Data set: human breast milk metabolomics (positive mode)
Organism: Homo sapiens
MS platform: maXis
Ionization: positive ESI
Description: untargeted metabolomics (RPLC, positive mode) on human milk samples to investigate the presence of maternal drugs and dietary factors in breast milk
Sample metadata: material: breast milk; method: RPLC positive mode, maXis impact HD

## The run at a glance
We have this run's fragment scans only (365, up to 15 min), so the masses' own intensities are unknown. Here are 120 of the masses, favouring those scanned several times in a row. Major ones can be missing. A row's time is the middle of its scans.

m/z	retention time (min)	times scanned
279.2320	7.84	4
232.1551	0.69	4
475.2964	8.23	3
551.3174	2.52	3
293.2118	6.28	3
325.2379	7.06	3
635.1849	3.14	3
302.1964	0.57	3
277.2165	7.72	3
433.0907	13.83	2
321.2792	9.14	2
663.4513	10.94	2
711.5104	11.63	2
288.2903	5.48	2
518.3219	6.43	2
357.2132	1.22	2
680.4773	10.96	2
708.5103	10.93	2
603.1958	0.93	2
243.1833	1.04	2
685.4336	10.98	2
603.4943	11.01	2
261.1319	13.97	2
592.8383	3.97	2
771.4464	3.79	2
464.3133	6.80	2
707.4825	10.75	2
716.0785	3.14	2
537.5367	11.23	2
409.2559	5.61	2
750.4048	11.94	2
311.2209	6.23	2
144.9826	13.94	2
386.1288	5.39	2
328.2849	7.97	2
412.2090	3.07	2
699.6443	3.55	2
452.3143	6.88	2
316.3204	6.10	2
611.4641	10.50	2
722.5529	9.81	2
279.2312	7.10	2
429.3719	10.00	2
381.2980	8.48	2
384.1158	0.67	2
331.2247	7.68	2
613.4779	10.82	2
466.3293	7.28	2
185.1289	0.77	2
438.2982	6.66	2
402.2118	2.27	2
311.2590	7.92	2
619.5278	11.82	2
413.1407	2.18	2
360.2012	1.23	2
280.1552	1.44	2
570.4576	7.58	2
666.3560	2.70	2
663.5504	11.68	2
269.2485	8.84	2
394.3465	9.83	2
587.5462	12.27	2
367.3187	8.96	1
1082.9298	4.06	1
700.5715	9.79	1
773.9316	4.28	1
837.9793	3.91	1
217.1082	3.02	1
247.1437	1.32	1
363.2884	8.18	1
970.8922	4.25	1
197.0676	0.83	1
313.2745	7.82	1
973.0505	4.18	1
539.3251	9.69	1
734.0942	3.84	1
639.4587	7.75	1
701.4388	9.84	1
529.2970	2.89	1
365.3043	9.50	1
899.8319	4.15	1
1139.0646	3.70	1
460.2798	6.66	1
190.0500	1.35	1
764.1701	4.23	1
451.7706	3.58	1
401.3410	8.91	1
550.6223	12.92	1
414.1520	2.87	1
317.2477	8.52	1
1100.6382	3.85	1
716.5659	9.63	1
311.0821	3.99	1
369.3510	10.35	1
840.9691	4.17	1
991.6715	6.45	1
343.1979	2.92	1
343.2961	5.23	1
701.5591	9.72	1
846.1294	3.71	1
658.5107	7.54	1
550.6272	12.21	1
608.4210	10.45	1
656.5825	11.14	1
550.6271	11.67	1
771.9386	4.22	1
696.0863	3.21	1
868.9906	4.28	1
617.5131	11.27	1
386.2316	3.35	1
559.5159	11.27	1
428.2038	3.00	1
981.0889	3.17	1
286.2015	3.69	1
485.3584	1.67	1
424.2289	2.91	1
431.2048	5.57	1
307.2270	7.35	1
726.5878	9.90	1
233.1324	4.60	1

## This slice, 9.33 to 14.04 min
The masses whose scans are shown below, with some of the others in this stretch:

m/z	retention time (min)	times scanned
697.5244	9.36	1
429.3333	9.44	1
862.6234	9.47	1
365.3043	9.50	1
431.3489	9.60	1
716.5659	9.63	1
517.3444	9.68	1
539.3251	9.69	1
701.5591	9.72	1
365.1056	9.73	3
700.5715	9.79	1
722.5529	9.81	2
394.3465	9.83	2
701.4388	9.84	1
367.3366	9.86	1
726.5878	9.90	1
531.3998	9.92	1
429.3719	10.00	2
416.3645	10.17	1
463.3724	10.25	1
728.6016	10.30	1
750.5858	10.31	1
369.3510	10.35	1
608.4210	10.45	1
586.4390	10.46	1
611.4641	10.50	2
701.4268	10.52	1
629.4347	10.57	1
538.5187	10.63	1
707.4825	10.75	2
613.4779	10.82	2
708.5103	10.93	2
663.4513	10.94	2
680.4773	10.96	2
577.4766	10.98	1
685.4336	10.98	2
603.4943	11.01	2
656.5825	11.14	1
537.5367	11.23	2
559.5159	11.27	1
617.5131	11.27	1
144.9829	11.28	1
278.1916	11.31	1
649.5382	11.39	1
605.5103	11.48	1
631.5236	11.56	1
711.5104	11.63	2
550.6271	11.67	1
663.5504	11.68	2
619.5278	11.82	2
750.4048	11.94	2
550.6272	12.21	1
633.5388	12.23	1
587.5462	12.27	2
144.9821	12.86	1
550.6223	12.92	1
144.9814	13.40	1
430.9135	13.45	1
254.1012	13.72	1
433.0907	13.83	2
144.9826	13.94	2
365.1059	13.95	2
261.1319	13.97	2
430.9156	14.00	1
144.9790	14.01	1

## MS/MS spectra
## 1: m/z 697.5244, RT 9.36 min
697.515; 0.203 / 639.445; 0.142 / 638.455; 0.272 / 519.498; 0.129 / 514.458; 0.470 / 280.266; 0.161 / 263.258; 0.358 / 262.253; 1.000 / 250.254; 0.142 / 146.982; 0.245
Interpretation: Precursor loses C3H9N to 638.455.

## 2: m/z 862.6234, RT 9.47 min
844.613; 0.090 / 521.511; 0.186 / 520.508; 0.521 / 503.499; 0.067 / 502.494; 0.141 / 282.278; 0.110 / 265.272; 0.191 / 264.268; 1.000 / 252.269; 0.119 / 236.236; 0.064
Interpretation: Hex2Cer 18:1;O2/16:0, C46H87NO13, [M+H]+ (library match). Double-bond positions are not determined. Belongs to dihexosylceramide.
Peak formulas, by exact mass: m/z 844.613 C46H86NO12+ (H2O lost); m/z 520.508 C34H66NO2+; m/z 502.494 C34H64NO+; m/z 282.278 C18H36NO+; m/z 264.268 C18H34N+; m/z 252.269 C17H34N+

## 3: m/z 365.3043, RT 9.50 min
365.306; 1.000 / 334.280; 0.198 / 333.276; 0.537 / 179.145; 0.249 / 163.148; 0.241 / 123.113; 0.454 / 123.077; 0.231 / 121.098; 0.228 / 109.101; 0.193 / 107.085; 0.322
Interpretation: Precursor loses CH4O to 333.276.

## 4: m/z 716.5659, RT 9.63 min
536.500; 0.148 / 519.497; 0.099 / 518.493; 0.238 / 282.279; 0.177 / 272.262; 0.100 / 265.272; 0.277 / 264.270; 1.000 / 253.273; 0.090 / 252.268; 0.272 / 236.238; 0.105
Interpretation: Ion C40H78NO9+, likely [M+H]+ of C40H77NO9; structure open. Class: Sphingolipids.
Peak formulas, by exact mass: m/z 536.500 C34H66NO3+; m/z 518.493 C34H64NO2+; m/z 282.279 C18H36NO+; m/z 272.262 C16H34NO2+; m/z 264.270 C18H34N+; m/z 252.268 C17H34N+; m/z 236.238 C16H30N+

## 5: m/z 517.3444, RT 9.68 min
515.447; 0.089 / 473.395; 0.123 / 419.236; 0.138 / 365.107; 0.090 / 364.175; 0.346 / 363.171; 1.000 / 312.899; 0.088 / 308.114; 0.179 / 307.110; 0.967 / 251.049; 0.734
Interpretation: Ion C31H50O4P+, likely [M+H]+ of C31H49O4P; structure open. Class: Organic phosphoric acids and derivatives.
Peak formulas, by exact mass: m/z 419.236 C24H36O4P+ (C7H14 lost); m/z 363.171 C20H28O4P+; m/z 307.110 C16H20O4P+
Possible structures for C31H49O4P [M+H]+ (probability): 14% CC(C)OP(=O)(Oc1ccc(C(C)(C)C)cc1C(C)(C)C)Oc1ccc(C(C)(C)C)cc1C(C)(C)C (in silico); 6% CCCOP(=O)(Oc1ccc(C(C)(C)C)cc1C(C)(C)C)Oc1ccc(C(C)(C)C)cc1C(C)(C)C (in silico); 80% something else

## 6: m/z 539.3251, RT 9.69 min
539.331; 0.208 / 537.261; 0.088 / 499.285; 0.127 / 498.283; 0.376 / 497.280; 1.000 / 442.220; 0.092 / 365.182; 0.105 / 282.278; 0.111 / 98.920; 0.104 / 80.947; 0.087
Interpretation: Appears at about the same time as scan 5, and together they fit one molecule, C31H49O4P, as [M+H]+ there and [M+Na]+ here. That would make the ion C31H49NaO4P+.
Peak formulas, by exact mass: m/z 539.331 C31H49NaO4P+ (precursor); m/z 497.280 C28H43NaO4P+ (C3H6 lost)

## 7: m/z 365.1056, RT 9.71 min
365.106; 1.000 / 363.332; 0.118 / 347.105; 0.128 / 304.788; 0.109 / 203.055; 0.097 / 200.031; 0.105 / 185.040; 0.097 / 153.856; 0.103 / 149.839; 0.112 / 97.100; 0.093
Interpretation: Tentative composition C12H22NaO11+. A better scan would help confirm this.

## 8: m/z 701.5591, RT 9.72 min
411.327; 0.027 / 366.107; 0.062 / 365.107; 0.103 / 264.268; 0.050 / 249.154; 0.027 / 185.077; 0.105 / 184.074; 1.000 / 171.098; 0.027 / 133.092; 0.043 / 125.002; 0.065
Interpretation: Level 3: SM 34:2;O2 | C39H77N2O6P | [M+H]+.
Peak formulas, by exact mass: m/z 264.268 C18H34N+; m/z 184.074 C5H15NO4P+

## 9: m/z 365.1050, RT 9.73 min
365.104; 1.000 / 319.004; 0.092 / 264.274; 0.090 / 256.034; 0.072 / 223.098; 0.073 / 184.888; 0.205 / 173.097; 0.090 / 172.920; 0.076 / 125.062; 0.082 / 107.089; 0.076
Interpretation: Tentative composition C12H22NaO11+. A better scan would help confirm this.

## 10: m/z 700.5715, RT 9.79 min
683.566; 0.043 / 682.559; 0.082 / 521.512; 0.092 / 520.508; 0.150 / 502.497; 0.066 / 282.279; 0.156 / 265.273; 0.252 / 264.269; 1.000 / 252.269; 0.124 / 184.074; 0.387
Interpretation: Level 3: HexCer 18:1;O2/16:0 | C40H77NO8 | [M+H]+. Double-bond positions are not determined.
Peak formulas, by exact mass: m/z 682.559 C40H76NO7+ (H2O lost); m/z 521.512 C38H65+; m/z 520.508 C34H66NO2+; m/z 502.497 C34H64NO+; m/z 282.279 C18H36NO+; m/z 264.269 C18H34N+; m/z 252.269 C17H34N+

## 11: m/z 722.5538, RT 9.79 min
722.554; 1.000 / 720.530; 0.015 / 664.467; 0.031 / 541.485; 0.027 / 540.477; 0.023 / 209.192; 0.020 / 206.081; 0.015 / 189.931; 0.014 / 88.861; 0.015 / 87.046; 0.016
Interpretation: Comes out with scan 10, and the two masses fit one molecule, C40H77NO8, as [M+H]+ there and [M+Na]+ here. That would make the ion C40H77NNaO8+.

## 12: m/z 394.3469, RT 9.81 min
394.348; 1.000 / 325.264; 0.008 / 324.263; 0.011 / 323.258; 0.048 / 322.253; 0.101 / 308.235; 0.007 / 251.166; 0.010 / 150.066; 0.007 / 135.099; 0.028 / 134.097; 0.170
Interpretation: Tentatively DODPA, CC(C)(C)CC(C)(C)c1ccc(Nc2ccc(C(C)(C)CC(C)(C)C)cc2)cc1 (C28H43N, [M+H]+). Class: Benzene and substituted derivatives.
Peak formulas, by exact mass: m/z 394.348 C28H44N+ (precursor); m/z 322.253 C23H32N+ (C5H12 lost); m/z 308.235 C22H30N+ (C6H14 lost); m/z 134.097 C9H12N+
Possible structures for C28H43N [M+H]+ (probability): 70% DODPA, CC(C)(C)CC(C)(C)c1ccc(Nc2ccc(C(C)(C)CC(C)(C)C)cc2)cc1; 12% CCCCCC(C)(C)c1ccc(Nc2ccc(C(C)(C)CCCCC)cc2)cc1; 4% CCC(C)(C)C(C)(C)c1ccc(Nc2ccc(C(C)(C)C(C)(C)CC)cc2)cc1; 14% something else

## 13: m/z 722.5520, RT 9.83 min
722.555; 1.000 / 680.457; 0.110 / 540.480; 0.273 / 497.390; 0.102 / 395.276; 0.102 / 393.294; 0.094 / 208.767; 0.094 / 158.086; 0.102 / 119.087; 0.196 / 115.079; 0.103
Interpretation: Appears at about the same time as scan 10, and the two masses fit one molecule, C40H77NO8, as [M+H]+ there and [M+Na]+ here. That would make the ion C40H77NNaO8+.

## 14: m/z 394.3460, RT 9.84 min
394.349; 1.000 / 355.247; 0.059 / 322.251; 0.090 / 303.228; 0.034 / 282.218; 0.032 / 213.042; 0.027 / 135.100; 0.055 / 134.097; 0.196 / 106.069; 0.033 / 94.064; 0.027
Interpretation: Ion formula C28H44N+; adduct and structure open. A better scan would help confirm this.

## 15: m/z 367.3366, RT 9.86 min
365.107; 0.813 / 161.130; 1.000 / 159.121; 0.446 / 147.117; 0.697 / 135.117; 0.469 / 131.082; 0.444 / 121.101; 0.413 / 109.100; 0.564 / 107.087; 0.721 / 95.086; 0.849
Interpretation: Tentative composition C27H43+. Much of the strong signal is not assigned to this ion.

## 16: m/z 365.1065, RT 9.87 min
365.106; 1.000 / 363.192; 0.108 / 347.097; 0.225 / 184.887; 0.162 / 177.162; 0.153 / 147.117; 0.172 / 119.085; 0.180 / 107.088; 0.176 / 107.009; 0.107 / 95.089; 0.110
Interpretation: Tentative composition C12H22NaO11+. A better scan would help confirm this.

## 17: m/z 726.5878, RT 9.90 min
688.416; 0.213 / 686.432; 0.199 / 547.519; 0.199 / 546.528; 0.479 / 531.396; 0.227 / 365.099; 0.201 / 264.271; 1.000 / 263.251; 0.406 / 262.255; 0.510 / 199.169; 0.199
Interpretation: hexosylceramide; HexCer 36:2;O2; C42H79NO8; [M+H]+. Only the total of carbons and double bonds is known.
Peak formulas, by exact mass: m/z 546.528 C36H68NO2+; m/z 264.271 C18H34N+; m/z 262.255 C18H32N+; m/z 199.169 C12H23O2+

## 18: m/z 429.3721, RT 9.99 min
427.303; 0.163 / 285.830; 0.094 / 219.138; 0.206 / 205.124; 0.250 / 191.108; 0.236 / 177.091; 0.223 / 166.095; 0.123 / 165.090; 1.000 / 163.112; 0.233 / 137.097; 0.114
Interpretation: Tentative composition C29H49O2+.
Peak formulas, by exact mass: m/z 219.138 C14H19O2+; m/z 205.124 C13H17O2+; m/z 191.108 C12H15O2+; m/z 177.091 C11H13O2+; m/z 165.090 C10H13O2+; m/z 163.112 C11H15O+; m/z 137.097 C9H13O+

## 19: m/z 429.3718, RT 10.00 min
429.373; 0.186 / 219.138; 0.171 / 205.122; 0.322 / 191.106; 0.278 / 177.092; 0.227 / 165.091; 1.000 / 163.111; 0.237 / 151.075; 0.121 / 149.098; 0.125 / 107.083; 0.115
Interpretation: Tentative composition C29H49O2+.
Peak formulas, by exact mass: m/z 429.373 C29H49O2+ (precursor); m/z 219.138 C14H19O2+; m/z 205.122 C13H17O2+; m/z 191.106 C12H15O2+; m/z 177.092 C11H13O2+; m/z 165.091 C10H13O2+; m/z 163.111 C11H15O+; m/z 151.075 C9H11O2+; m/z 149.098 C10H13O+

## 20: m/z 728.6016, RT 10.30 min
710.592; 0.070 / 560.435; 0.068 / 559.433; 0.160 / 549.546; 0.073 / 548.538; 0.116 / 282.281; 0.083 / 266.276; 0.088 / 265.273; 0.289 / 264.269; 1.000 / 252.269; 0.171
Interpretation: Lipid: HexCer 18:1;O2/18:0 (C42H81NO8, [M+H]+). Double-bond positions are not determined.
Peak formulas, by exact mass: m/z 710.592 C42H80NO7+ (H2O lost); m/z 549.546 C40H69+; m/z 548.538 C36H70NO2+; m/z 282.281 C18H36NO+; m/z 264.269 C18H34N+; m/z 252.269 C17H34N+

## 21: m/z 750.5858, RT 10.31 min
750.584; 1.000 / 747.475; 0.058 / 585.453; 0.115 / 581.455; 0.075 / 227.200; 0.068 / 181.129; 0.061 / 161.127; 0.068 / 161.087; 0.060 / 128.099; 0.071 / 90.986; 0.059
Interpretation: Elutes with scan 20, and together they fit one molecule, C42H81NO8, as [M+H]+ there and [M+Na]+ here. So this ion is probably C42H81NNaO8+.

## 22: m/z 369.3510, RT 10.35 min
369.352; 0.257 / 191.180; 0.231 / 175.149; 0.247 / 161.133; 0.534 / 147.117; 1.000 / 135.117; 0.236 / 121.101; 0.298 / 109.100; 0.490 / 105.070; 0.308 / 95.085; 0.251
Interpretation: Ion formula C27H45+; adduct and structure open. Class: Steroids and steroid derivatives.
Peak formulas, by exact mass: m/z 369.352 C27H45+ (precursor); m/z 191.180 C14H23+; m/z 175.149 C13H19+; m/z 161.133 C12H17+; m/z 147.117 C11H15+; m/z 135.117 C10H15+; m/z 121.101 C9H13+; m/z 109.100 C8H13+; m/z 105.070 C8H9+; m/z 95.085 C7H11+

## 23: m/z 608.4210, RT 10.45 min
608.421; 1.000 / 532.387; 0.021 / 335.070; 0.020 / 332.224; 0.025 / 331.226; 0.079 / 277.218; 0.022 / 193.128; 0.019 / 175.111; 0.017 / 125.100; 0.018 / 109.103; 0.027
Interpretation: Tentative composition C36H60NNaO3P+. This ion alone may not settle the call.

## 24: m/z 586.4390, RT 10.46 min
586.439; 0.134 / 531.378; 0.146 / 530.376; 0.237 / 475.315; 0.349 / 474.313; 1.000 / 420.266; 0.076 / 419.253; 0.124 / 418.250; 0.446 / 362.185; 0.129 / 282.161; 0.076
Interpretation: Ion C36H61NO3P+, likely [M+H]+ of C36H60NO3P; structure open. Class: Benzene and substituted derivatives.
Peak formulas, by exact mass: m/z 586.439 C36H61NO3P+ (precursor); m/z 530.376 C32H53NO3P+ (C4H8 lost); m/z 474.313 C28H45NO3P+; m/z 420.266 C24H39NO3P+; m/z 418.250 C24H37NO3P+; m/z 362.185 C20H29NO3P+
Possible structures for C36H60NO3P [M+H]+ (probability): 11% CCCCN(CCCC)P(=O)(Oc1ccc(C(C)(C)C)cc1C(C)(C)C)Oc1ccc(C(C)(C)C)cc1C(C)(C)C (in silico); 3% CC(C)(C)c1cc(C(C)(C)C)c(OP(N)(=O)Oc2c(C(C)(C)C)cc(C(C)(C)C)cc2C(C)(C)C)c(C(C)(C)C)c1 (in silico); 86% something else

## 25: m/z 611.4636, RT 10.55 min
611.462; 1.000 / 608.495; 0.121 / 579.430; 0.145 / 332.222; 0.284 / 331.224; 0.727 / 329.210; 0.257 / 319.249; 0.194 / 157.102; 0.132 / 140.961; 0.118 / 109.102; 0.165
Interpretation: Formula candidates: C34H63N2O7+, score 0.09. Fragments with one fitting formula: 157.102 C12H13+, 109.102 C8H13+.

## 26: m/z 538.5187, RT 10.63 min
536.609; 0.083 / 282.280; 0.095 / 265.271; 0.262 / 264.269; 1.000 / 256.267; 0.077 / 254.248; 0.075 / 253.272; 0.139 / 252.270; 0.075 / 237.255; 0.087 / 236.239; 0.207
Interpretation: The fragments point to ceramide: Cer 18:1;O2/16:0, C34H67NO3, [M+H]+.
Peak formulas, by exact mass: m/z 282.280 C18H36NO+; m/z 264.269 C18H34N+; m/z 254.248 C16H32NO+; m/z 252.270 C17H34N+; m/z 236.239 C16H30N+

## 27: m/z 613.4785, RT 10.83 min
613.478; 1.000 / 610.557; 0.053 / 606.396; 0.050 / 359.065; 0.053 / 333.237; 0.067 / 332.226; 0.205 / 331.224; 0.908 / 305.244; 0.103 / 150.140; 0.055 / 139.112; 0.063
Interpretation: Formula candidates: C34H65N2O7+, score 0.15.

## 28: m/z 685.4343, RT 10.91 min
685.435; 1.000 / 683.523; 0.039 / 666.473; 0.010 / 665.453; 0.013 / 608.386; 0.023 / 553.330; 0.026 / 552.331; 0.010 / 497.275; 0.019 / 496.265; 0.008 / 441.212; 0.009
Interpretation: Tentative composition C42H63NaO4P+. This ion alone may not settle the call.

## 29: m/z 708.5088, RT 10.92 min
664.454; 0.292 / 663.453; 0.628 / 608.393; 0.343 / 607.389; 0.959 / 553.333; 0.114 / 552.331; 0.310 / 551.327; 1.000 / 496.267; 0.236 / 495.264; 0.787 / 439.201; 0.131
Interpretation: Formula candidates: C40H70NO9+, score 0.10. Precursor loses C2H7N to 663.453.

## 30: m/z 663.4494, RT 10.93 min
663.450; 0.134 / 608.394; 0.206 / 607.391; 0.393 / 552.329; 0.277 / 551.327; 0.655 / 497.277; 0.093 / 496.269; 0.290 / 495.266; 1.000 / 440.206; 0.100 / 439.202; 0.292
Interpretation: C42H63O4P, seen as [M+H]+. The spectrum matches Tris(2,4-di-tert-butylphenyl)phosphate, CC(C)(C)c1ccc(OP(=O)(Oc2ccc(C(C)(C)C)cc2C(C)(C)C)Oc2ccc(C(C)(C)C)cc2C(C)(C)C)c(C(C)(C)C)c1 (MSI level 2). Stereochemistry is not determined. Class: Organic phosphoric acids and derivatives.
Peak formulas, by exact mass: m/z 663.450 C42H64O4P+ (precursor); m/z 607.391 C38H56O4P+ (C4H8 lost); m/z 551.327 C34H48O4P+; m/z 495.266 C30H40O4P+; m/z 439.202 C26H32O4P+

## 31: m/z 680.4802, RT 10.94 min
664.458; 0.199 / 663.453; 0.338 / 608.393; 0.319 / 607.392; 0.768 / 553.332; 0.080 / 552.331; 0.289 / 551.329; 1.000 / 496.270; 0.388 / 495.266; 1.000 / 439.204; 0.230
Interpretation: Appears at about the same time as scan 30, and together they fit one molecule, C42H63O4P, as [M+H]+ there and [M+NH4]+ here. The ion is then C42H67NO4P+.
Peak formulas, by exact mass: m/z 663.453 C42H64O4P+ (NH3 lost); m/z 607.392 C38H56O4P+ (C4H11N lost); m/z 551.329 C34H48O4P+; m/z 495.266 C30H40O4P+; m/z 439.204 C26H32O4P+

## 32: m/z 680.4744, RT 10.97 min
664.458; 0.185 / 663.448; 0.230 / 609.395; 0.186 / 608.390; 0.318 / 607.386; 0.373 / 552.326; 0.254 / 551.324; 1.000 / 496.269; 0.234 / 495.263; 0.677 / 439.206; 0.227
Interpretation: Elutes with scan 30, and the two masses fit one molecule, C42H63O4P, as [M+H]+ there and [M+NH4]+ here. That would make the ion C42H67NO4P+.
Peak formulas, by exact mass: m/z 608.390 C37H55NO4P+ (C5H12 lost); m/z 607.386 C38H56O4P+ (C4H11N lost); m/z 551.324 C34H48O4P+; m/z 495.263 C30H40O4P+; m/z 439.206 C26H32O4P+

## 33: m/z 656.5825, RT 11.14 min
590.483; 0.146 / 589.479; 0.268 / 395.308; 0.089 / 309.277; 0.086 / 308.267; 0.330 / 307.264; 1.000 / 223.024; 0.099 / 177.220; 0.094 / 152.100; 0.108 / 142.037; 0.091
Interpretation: Tentative composition C39H78NO6+.
Peak formulas, by exact mass: m/z 309.277 C20H37O2+; m/z 307.264 C20H35O2+

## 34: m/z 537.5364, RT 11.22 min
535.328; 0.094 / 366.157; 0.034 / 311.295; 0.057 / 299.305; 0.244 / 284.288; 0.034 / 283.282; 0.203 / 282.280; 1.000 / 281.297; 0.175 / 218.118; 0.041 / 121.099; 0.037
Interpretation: Tentatively N-[2-(hexadecanoylamino)ethyl]hexadecanamide, CCCCCCCCCCCCCCCC(=O)NCCNC(=O)CCCCCCCCCCCCCCC or a related isomer (C34H68N2O2, [M+H]+). Class: Fatty Acyls.
Peak formulas, by exact mass: m/z 311.295 C20H39O2+; m/z 299.305 C18H39N2O+; m/z 282.280 C18H36NO+; m/z 281.297 C18H37N2+

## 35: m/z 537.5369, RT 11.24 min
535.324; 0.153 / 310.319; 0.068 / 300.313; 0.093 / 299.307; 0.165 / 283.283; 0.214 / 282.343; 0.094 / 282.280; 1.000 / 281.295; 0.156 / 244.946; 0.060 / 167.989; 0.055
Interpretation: Tentative composition C34H69N2O2+.
Peak formulas, by exact mass: m/z 299.307 C18H39N2O+; m/z 282.280 C18H36NO+; m/z 281.295 C18H37N2+
Possible structures for C34H68N2O2 [M+H]+ (probability): 34% N-[2-(hexadecanoylamino)ethyl]hexadecanamide, CCCCCCCCCCCCCCCC(=O)NCCNC(=O)CCCCCCCCCCCCCCC; 66% something else

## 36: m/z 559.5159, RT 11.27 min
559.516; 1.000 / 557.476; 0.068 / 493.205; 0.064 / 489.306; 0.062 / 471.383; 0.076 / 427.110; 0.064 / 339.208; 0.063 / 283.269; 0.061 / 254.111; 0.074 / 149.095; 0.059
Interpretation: Comes out with scan 34, and together they fit one molecule, C34H68N2O2, as [M+H]+ there and [M+Na]+ here. The ion is then C34H68N2NaO2+.

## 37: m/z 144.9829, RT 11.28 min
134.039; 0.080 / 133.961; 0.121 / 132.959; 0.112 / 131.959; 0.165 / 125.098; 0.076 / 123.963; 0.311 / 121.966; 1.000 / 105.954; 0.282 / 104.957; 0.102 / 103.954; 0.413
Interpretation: Reads as inorganic or metal-containing ion.

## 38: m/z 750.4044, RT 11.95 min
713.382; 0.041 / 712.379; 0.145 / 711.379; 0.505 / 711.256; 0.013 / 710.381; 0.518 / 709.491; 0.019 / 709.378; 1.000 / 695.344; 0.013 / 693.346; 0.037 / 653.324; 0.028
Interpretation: Formula candidates: C46H56NO8+, score 0.16.

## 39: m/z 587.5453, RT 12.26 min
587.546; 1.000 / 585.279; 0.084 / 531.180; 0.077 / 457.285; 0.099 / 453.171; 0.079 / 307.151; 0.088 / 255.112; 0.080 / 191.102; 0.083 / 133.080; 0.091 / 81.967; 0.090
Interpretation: Ion formula C36H72N2NaO2+; adduct and structure open. This ion alone may not settle the call.

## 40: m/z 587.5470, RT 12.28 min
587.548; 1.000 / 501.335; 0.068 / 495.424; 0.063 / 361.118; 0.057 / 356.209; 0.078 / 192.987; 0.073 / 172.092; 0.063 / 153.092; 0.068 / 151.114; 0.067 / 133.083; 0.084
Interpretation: Ion formula C36H72N2NaO2+; adduct and structure open. This ion alone may not settle the call.

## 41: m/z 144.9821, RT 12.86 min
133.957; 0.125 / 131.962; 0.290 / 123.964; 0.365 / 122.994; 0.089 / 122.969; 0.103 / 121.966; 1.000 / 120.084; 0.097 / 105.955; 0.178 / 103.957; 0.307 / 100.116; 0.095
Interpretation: Reads as inorganic or metal-containing ion.

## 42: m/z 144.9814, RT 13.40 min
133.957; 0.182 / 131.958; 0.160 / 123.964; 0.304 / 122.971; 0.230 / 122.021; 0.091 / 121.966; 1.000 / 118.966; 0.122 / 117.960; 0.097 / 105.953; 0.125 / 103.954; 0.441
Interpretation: Reads as inorganic or metal-containing ion.

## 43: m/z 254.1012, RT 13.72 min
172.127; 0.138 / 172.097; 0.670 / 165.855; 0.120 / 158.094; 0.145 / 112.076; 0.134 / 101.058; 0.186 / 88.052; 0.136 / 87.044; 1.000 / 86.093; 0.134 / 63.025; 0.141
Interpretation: Ion C10H17NNaO5+, likely [M+Na]+ of C10H17NO5; structure open. Class: Carboxylic acids and derivatives. A better scan would help confirm this.
Peak formulas, by exact mass: m/z 172.097 C8H14NO3+ (C2H3NaO2 lost); m/z 158.094 C9H13NNa+ (CH4O5 lost); m/z 112.076 C6H10NO+; m/z 101.058 C5H9O2+; m/z 87.044 C4H7O2+; m/z 63.025 C5H3+
Possible structures for C10H17NO5 [M+Na]+ (probability): 37% 2-[acetyl(2-acetyloxyethyl)amino]ethyl acetate, CC(=O)OCCN(CCOC(C)=O)C(C)=O; 63% something else

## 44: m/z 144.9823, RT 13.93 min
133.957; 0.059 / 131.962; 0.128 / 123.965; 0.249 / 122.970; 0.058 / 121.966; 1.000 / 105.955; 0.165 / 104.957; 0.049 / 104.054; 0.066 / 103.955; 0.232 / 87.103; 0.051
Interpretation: Reads as inorganic or metal-containing ion.

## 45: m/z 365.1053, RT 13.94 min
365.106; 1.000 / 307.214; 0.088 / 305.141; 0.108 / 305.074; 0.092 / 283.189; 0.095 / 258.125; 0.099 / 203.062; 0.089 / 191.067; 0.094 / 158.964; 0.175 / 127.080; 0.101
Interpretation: Tentative composition C12H22NaO11+. A better scan would help confirm this.

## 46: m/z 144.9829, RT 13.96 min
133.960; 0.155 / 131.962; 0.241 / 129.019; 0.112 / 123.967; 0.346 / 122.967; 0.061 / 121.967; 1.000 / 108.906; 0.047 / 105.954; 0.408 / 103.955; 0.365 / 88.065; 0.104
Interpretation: Reads as inorganic or metal-containing ion.

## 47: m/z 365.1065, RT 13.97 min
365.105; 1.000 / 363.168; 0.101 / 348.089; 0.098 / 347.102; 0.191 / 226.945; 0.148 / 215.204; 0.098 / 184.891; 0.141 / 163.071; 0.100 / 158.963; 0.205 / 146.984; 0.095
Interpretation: Tentative composition C12H22NaO11+. A better scan would help confirm this.

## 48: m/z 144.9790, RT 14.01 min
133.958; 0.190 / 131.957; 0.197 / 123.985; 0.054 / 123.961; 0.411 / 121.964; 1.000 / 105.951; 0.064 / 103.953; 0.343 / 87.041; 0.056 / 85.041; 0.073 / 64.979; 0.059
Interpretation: Reads as inorganic or metal-containing ion.

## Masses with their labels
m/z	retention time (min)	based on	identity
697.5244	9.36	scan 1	unknown
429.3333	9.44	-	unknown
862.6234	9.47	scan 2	putatively Hex2Cer 18:1;O2/16:0, C46H87NO13 [M+H]+
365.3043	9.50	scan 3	unknown
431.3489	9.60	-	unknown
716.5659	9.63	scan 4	probably C40H77NO9 [M+H]+
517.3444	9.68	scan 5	probably C31H49O4P [M+H]+
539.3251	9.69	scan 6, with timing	probably [M+Na]+ of the molecule that gives 517.3444 (C31H49O4P)
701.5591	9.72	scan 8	SM 34:2;O2, C39H77N2O6P [M+H]+
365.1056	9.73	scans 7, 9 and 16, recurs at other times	tentatively C12H22NaO11+ (perhaps background, or a peak's tail)
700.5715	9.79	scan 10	HexCer 18:1;O2/16:0, C40H77NO8 [M+H]+
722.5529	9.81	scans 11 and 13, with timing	probably [M+Na]+ of the molecule that gives 700.5715 (HexCer 18:1;O2/16:0)
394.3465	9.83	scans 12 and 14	tentatively DODPA, C28H43N [M+H]+, usually a lab contaminant
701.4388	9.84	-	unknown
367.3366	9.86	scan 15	tentatively C27H43+ (the spectrum may be mixed)
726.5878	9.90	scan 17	HexCer 36:2;O2, C42H79NO8 [M+H]+
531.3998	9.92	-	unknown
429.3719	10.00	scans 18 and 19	tentatively C29H49O2+
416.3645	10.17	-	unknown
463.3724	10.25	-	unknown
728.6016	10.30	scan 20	HexCer 18:1;O2/18:0, C42H81NO8 [M+H]+
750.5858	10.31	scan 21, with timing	probably [M+Na]+ of the molecule that gives 728.6016 (HexCer 18:1;O2/18:0)
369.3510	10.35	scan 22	C27H45+
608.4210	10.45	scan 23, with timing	probably [M+Na]+ of the molecule that gives 586.4390 (C36H60NO3P)
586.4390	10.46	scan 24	probably C36H60NO3P [M+H]+
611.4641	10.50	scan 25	unknown
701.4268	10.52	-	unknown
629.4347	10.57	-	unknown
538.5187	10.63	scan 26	Cer 18:1;O2/16:0, C34H67NO3 [M+H]+
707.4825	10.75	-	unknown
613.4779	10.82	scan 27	unknown
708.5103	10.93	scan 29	unknown
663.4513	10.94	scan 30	putatively Tris(2,4-di-tert-butylphenyl)phosphate, C42H63O4P [M+H]+, usually a lab contaminant
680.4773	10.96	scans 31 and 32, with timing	probably [M+NH4]+ of the molecule that gives 663.4513 (putatively Tris(2,4-di-tert-butylphenyl)phosphate), usually a lab contaminant
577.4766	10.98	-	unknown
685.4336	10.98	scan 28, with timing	probably [M+Na]+ of the molecule that gives 663.4513 (putatively Tris(2,4-di-tert-butylphenyl)phosphate), usually a lab contaminant
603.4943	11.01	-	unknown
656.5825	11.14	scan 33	tentatively C39H78NO6+
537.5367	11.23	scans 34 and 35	tentatively N-[2-(hexadecanoylamino)ethyl]hexadecanamide or an isomer, C34H68N2O2 [M+H]+, usually a lab contaminant
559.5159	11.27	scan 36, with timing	probably [M+Na]+ of the molecule that gives 537.5367 (tentatively N-[2-(hexadecanoylamino)ethyl]hexadecanamide or an isomer), usually a lab contaminant
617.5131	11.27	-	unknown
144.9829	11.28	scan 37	probably an inorganic or metal-containing ion
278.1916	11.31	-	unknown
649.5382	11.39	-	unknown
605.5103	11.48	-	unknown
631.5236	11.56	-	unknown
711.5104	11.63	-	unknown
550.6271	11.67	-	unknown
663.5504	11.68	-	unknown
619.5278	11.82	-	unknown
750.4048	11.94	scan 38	unknown
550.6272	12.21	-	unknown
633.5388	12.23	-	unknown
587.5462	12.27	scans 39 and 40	probably C36H72N2NaO2+
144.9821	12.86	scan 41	probably an inorganic or metal-containing ion
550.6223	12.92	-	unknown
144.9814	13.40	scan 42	probably an inorganic or metal-containing ion
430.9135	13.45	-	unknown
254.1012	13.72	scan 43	probably C10H17NO5 [M+Na]+
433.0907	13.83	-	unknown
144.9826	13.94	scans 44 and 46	probably an inorganic or metal-containing ion
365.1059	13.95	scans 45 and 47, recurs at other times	tentatively C12H22NaO11+ (perhaps background, or a peak's tail)
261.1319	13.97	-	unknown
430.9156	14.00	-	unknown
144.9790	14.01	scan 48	probably an inorganic or metal-containing ion

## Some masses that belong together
- At 9.68 min, 2 masses probably come from one molecule, C31H49O4P: 517.3444 [M+H]+ and 539.3251 [M+Na]+.
- At 9.79 min, 2 masses probably come from one molecule, HexCer 18:1;O2/16:0 (C40H77NO8): 700.5715 [M+H]+ and 722.5529 [M+Na]+.
- At 10.30 min, 2 masses probably come from one molecule, HexCer 18:1;O2/18:0 (C42H81NO8): 728.6016 [M+H]+ and 750.5858 [M+Na]+.
- At 10.46 min, 2 masses probably come from one molecule, C36H60NO3P: 586.4390 [M+H]+ and 608.4210 [M+Na]+.
- At 10.94 min, 3 masses probably come from one molecule, putatively Tris(2,4-di-tert-butylphenyl)phosphate (C42H63O4P), usually a lab contaminant: 663.4513 [M+H]+, 685.4336 [M+Na]+ and 680.4773 [M+NH4]+.
- At 11.23 min, 2 masses probably come from one molecule, tentatively N-[2-(hexadecanoylamino)ethyl]hexadecanamide or an isomer (C34H68N2O2), usually a lab contaminant: 537.5367 [M+H]+ and 559.5159 [M+Na]+.